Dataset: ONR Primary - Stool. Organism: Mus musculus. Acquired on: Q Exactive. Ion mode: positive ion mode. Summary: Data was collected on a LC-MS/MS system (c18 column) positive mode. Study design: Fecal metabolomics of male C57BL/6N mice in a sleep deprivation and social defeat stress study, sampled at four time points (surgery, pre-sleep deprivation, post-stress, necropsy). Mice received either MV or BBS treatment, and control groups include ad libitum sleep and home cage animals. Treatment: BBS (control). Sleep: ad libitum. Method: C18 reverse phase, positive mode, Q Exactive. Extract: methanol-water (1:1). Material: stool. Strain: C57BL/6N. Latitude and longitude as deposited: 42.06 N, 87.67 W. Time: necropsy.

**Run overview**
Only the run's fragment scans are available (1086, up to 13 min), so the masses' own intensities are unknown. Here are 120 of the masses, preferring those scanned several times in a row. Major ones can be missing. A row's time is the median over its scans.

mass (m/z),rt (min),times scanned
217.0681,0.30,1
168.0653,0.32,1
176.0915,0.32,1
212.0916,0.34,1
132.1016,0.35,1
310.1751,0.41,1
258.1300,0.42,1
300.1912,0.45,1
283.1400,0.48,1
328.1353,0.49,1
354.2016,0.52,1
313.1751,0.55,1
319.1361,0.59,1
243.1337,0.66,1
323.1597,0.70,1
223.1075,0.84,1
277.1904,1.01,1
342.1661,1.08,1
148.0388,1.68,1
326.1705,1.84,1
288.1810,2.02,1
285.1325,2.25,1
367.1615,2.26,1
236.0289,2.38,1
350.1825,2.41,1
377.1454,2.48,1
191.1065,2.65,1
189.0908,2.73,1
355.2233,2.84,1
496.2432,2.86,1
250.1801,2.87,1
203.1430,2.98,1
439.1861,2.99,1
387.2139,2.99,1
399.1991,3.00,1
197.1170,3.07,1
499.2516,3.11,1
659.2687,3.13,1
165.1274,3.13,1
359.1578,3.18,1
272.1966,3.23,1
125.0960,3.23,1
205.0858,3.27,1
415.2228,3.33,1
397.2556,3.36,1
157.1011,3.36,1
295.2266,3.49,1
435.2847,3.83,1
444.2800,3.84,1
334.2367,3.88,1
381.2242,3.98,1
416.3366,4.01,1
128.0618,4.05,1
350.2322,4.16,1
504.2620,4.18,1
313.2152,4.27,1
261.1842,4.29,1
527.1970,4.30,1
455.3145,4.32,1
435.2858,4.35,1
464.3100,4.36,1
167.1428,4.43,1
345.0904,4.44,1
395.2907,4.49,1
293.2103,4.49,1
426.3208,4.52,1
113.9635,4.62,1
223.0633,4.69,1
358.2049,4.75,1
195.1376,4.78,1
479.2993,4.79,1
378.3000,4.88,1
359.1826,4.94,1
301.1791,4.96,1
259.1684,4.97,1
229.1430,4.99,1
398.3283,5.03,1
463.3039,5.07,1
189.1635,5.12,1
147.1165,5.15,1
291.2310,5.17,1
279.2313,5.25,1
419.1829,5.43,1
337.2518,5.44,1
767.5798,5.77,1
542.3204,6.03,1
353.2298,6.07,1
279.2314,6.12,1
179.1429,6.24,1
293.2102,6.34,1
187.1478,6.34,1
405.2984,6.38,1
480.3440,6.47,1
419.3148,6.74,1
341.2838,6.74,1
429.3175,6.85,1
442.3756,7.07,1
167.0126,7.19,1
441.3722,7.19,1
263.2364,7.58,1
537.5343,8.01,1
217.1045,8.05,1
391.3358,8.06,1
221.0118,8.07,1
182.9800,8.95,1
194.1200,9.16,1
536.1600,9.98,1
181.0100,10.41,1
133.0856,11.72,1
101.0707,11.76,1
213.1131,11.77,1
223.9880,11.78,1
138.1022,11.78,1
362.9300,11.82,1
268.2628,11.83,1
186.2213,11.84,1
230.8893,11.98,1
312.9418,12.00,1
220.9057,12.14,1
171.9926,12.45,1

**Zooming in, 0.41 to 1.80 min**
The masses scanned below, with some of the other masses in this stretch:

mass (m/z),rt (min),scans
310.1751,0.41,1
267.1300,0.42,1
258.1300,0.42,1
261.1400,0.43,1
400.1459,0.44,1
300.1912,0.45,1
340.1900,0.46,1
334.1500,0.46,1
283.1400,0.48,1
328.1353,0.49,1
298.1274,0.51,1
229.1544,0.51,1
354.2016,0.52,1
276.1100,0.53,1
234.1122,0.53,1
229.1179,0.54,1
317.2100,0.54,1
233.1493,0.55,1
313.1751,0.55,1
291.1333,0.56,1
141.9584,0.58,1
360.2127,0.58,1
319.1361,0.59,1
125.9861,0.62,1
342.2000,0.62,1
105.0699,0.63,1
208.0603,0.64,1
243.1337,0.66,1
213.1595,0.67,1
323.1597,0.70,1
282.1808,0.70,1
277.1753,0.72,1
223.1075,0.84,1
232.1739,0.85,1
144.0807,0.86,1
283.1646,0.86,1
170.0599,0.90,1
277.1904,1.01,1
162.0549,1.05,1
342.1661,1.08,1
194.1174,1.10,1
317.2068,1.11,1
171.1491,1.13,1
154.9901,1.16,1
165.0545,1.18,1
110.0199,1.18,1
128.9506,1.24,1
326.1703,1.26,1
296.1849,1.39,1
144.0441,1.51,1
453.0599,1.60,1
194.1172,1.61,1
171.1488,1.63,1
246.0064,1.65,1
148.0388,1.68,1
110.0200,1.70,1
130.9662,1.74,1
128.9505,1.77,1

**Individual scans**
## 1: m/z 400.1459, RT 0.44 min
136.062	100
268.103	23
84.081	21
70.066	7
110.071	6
Likely formula C15H21N5O8 ([M+H]+, ion C15H22N5O8+). Estimated probability 0.97.
Possible structures for C15H21N5O8 [M+H]+ (probability):
  Nc1ncnc2c1ncn2C1OC(COC2OC(CO)C(O)C2O)C(O)C1O 0.17
  Nc1ncnc2c1ncn2C1OC(CO)C(O)C1OC1OC(CO)C(O)C1O 0.12
  OCC1OC(Nc2ncnc3c2ncn3C2OC(CO)C(O)C2O)C(O)C1O 0.12
  Nc1ncnc2c1ncn2C1OC(CO)C(OC2OC(CO)C(O)C2O)C1O 0.05
  N=c1c2ncn(C3OC(CO)C(O)C3O)c2ncn1C1OC(CO)C(O)C1O 0.03
  something else 0.51
Annotated peaks:
  136.062: C5H6N5+
  110.071: C5H8N3+
  84.081: C5H10N+
  70.066: C4H8N+

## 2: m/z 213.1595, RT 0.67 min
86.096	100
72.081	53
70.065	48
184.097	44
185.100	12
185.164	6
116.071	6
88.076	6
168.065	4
The ion is C11H21N2O2+. Estimated probability 1.00.
Annotated peaks:
  185.164: C10H21N2O+ loss of CO
  116.071: C5H10NO2+ loss of C6H11N
  88.076: C4H10NO+
  86.096: C5H12N+
  72.081: C4H10N+
  70.065: C4H8N+

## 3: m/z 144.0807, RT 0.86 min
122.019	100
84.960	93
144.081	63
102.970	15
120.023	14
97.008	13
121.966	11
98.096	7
Best ion formula, uncertain: C10H10N+. This spectrum alone may not be enough to confirm it. Much of the strong signal is not assigned to this ion.

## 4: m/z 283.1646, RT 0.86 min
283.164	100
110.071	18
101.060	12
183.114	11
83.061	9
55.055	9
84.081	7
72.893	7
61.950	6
Best ion formula, uncertain: C14H23N2O4+. This scan alone may not settle the call. Estimated probability 0.78.
Annotated peaks:
  283.164: C14H23N2O4+ (precursor)
  183.114: C9H15N2O2+
  101.060: C5H9O2+
  84.081: C5H10N+
  83.061: C4H7N2+
  55.055: C4H7+

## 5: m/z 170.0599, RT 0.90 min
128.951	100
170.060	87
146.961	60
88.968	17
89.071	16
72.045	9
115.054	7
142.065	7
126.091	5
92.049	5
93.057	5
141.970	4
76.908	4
The ion is C11H8NO+. Much of the strong signal is not assigned to this ion.

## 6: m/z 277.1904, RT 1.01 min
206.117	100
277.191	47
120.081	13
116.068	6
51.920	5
Best ion formula, uncertain: C16H25N2O2+. Estimated probability 0.55.
Possible structures for C16H24N2O2 [M+H]+ (probability):
  2-(4-methoxyphenyl)-N-(3-pyrrolidin-1-ylpropyl)acetamide, COc1ccc(CC(=O)NCCCN2CCCC2)cc1 0.12
  something else 0.88
Annotated peaks:
  277.191: C16H25N2O2+ (precursor)
  206.117: C12H16NO2+ loss of C4H9N
  120.081: C8H10N+

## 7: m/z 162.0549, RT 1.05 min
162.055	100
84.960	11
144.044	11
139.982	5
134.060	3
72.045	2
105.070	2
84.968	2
Best ion formula, uncertain: C9H8NO2+.

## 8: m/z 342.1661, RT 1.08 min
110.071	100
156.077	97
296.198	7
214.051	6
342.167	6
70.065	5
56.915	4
Best ion formula, uncertain: C15H24N3O6+. This scan alone may not settle the call. Estimated probability 0.70.
Annotated peaks:
  342.167: C15H24N3O6+ (precursor)
  156.077: C6H10N3O2+
  110.071: C5H8N3+
  70.065: C4H8N+

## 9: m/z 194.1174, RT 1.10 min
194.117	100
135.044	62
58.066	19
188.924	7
[M]+ of C11H16NO2; a weak lead is (4-carboxyphenyl)methyl-trimethylazanium, C[N+](C)(C)Cc1ccc(C(=O)O)cc1 or something close to it. Estimated probability 0.52.
Possible structures for C11H16NO2 [M]+ (probability):
  (4-carboxyphenyl)methyl-trimethylazanium, C[N+](C)(C)Cc1ccc(C(=O)O)cc1 0.50
  (3-carboxyphenyl)methyl-trimethylazanium, C[N+](C)(C)Cc1cccc(C(=O)O)c1 0.06
  something else 0.44
Annotated peaks:
  194.117: C11H16NO2+ (precursor)
  135.044: C8H7O2+ loss of C3H9N
  58.066: C3H8N+

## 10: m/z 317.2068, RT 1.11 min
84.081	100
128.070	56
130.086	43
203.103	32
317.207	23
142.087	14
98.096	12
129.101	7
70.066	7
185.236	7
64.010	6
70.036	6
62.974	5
Likely formula C15H28N2O5 ([M+H]+, ion C15H29N2O5+). Estimated probability 0.88. Class: Carboxylic acids and derivatives.
Annotated peaks:
  317.207: C15H29N2O5+ (precursor)
  203.103: C8H15N2O4+
  142.087: C7H12NO2+
  130.086: C6H12NO2+
  128.070: C6H10NO2+
  98.096: C6H12N+
  84.081: C5H10N+
  70.066: C4H8N+

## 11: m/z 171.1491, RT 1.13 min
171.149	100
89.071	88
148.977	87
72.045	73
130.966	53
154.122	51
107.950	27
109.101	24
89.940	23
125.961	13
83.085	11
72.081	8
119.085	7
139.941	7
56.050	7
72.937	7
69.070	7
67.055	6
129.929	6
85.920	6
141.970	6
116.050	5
[M+H]+ of C9H18N2O; best candidate, uncertain: 3-Cyclohexyl-1,1-dimethylurea, CN(C)C(=O)NC1CCCCC1. Estimated probability 0.58.
Possible structures for C9H18N2O [M+H]+ (probability):
  3-Cyclohexyl-1,1-dimethylurea, CN(C)C(=O)NC1CCCCC1 0.58
  something else 0.42
Annotated peaks:
  171.149: C9H19N2O+ (precursor)
  154.122: C9H16NO+ loss of NH3
  109.101: C8H13+ loss of CH6N2O
  89.071: C3H9N2O+ loss of C6H10
  83.085: C6H11+ loss of C3H8N2O
  72.081: C4H10N+ loss of C5H9NO
  72.045: C3H6NO+ loss of C6H13N
  69.070: C5H9+
  67.055: C5H7+
  56.050: C3H6N+

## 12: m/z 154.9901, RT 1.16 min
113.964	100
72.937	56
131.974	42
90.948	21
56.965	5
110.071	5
Reads as inorganic or metal-containing ion. Estimated probability 0.80.

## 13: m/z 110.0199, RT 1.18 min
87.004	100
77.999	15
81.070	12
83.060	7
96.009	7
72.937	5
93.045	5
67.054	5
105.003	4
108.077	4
Reads as inorganic or metal-containing ion. This scan alone may not settle the call. Estimated probability 0.90.

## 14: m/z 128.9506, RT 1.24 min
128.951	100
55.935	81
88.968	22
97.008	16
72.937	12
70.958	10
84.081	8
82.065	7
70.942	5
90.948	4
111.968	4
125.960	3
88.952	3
Reads as inorganic or metal-containing ion. Estimated probability 0.80.

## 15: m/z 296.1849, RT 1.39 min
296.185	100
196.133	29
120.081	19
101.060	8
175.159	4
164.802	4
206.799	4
Likely formula C16H25NO4 ([M+H]+, ion C16H26NO4+). Estimated probability 0.86.
Annotated peaks:
  296.185: C16H26NO4+ (precursor)
  196.133: C11H18NO2+
  120.081: C8H10N+
  101.060: C5H9O2+

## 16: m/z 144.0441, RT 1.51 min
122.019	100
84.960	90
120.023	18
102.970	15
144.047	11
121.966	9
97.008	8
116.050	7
Best ion formula, uncertain: C9H6NO+. This scan alone may not settle the call. Much of the strong signal is not assigned to this ion.

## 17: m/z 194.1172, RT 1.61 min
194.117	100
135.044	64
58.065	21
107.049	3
Likely formula C11H16NO2 ([M]+, ion C11H16NO2+). Estimated probability 0.88.
Possible structures for C11H16NO2 [M]+ (probability):
  (4-carboxyphenyl)methyl-trimethylazanium, C[N+](C)(C)Cc1ccc(C(=O)O)cc1 0.50
  (3-carboxyphenyl)methyl-trimethylazanium, C[N+](C)(C)Cc1cccc(C(=O)O)c1 0.06
  something else 0.44
Annotated peaks:
  194.117: C11H16NO2+ (precursor)
  135.044: C8H7O2+ loss of C3H9N
  107.049: C7H7O+ loss of C4H9NO
  58.065: C3H8N+

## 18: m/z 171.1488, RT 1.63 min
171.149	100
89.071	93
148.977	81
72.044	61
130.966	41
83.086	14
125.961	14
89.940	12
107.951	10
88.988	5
[M+H]+ of C9H18N2O; best candidate, uncertain: 3-Cyclohexyl-1,1-dimethylurea, CN(C)C(=O)NC1CCCCC1. Estimated probability 0.60.
Possible structures for C9H18N2O [M+H]+ (probability):
  3-Cyclohexyl-1,1-dimethylurea, CN(C)C(=O)NC1CCCCC1 0.60
  something else 0.40
Annotated peaks:
  171.149: C9H19N2O+ (precursor)
  89.071: C3H9N2O+ loss of C6H10
  83.086: C6H11+ loss of C3H8N2O
  72.044: C3H6NO+ loss of C6H13N

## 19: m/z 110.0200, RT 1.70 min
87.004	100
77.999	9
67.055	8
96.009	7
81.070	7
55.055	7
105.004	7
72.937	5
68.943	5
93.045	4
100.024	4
Reads as inorganic or metal-containing ion. This scan alone may not settle the call. Estimated probability 0.90.

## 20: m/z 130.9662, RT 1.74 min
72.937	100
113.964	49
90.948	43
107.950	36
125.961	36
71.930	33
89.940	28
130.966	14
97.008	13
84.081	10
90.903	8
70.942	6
Reads as inorganic or metal-containing ion. Estimated probability 0.80.

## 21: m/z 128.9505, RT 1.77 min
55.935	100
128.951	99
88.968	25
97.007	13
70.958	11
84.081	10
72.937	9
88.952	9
Reads as inorganic or metal-containing ion. Estimated probability 0.80.

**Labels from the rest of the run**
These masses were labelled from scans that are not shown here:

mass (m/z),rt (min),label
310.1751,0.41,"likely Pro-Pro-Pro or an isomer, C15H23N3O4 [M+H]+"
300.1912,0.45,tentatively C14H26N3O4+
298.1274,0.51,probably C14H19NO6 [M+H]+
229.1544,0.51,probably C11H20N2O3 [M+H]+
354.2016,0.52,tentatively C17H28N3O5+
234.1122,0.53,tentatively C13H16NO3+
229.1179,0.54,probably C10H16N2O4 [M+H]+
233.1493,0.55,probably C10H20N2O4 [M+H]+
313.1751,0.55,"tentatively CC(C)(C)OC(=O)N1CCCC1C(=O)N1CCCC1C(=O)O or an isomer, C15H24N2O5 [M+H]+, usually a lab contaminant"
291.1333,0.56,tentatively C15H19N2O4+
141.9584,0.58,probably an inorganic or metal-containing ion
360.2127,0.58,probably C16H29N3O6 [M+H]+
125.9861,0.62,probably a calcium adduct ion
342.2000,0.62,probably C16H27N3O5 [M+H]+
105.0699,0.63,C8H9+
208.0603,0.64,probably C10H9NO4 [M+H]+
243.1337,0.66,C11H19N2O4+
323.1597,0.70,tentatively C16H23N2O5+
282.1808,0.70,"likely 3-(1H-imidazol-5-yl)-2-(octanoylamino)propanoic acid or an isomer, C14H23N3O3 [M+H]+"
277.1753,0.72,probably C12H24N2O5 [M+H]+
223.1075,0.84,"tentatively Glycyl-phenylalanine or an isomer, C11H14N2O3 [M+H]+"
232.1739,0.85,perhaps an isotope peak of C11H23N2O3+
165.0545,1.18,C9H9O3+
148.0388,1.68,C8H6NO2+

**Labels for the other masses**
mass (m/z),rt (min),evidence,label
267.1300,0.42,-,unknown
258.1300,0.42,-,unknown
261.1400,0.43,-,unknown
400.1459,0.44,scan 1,probably C15H21N5O8 [M+H]+
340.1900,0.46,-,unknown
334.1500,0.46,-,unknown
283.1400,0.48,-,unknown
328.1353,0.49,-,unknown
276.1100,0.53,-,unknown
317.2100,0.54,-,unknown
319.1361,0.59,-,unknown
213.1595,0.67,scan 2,C11H21N2O2+
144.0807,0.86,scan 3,tentatively C10H10N+ (the spectrum may be mixed)
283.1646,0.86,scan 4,tentatively C14H23N2O4+
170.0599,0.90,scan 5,probably C11H8NO+ (the spectrum may be mixed)
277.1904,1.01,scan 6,tentatively C16H25N2O2+
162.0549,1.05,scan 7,tentatively C9H8NO2+
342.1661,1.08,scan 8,tentatively C15H24N3O6+
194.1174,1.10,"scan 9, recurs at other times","tentatively (4-carboxyphenyl)methyl-trimethylazanium or an isomer, C11H16NO2 [M]+, usually a lab contaminant (perhaps background, or a peak's tail)"
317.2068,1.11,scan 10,probably C15H28N2O5 [M+H]+
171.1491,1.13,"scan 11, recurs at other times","tentatively 3-Cyclohexyl-1,1-dimethylurea, C9H18N2O [M+H]+ (perhaps background, or a peak's tail)"
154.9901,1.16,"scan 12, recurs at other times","probably an inorganic or metal-containing ion (perhaps background, or a peak's tail)"
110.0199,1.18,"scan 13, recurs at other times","probably an inorganic or metal-containing ion (perhaps background, or a peak's tail)"
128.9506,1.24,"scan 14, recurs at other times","probably an inorganic or metal-containing ion (perhaps background, or a peak's tail)"
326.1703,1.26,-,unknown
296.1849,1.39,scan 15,probably C16H25NO4 [M+H]+
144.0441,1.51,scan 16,tentatively C9H6NO+ (the spectrum may be mixed)
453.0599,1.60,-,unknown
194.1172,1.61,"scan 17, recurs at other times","probably C11H16NO2 [M]+ (perhaps background, or a peak's tail)"
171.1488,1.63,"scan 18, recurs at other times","tentatively 3-Cyclohexyl-1,1-dimethylurea, C9H18N2O [M+H]+ (perhaps background, or a peak's tail)"
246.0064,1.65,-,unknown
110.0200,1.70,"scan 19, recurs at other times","probably an inorganic or metal-containing ion (perhaps background, or a peak's tail)"
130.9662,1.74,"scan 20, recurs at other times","probably an inorganic or metal-containing ion (perhaps background, or a peak's tail)"
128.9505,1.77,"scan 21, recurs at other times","probably an inorganic or metal-containing ion (perhaps background, or a peak's tail)"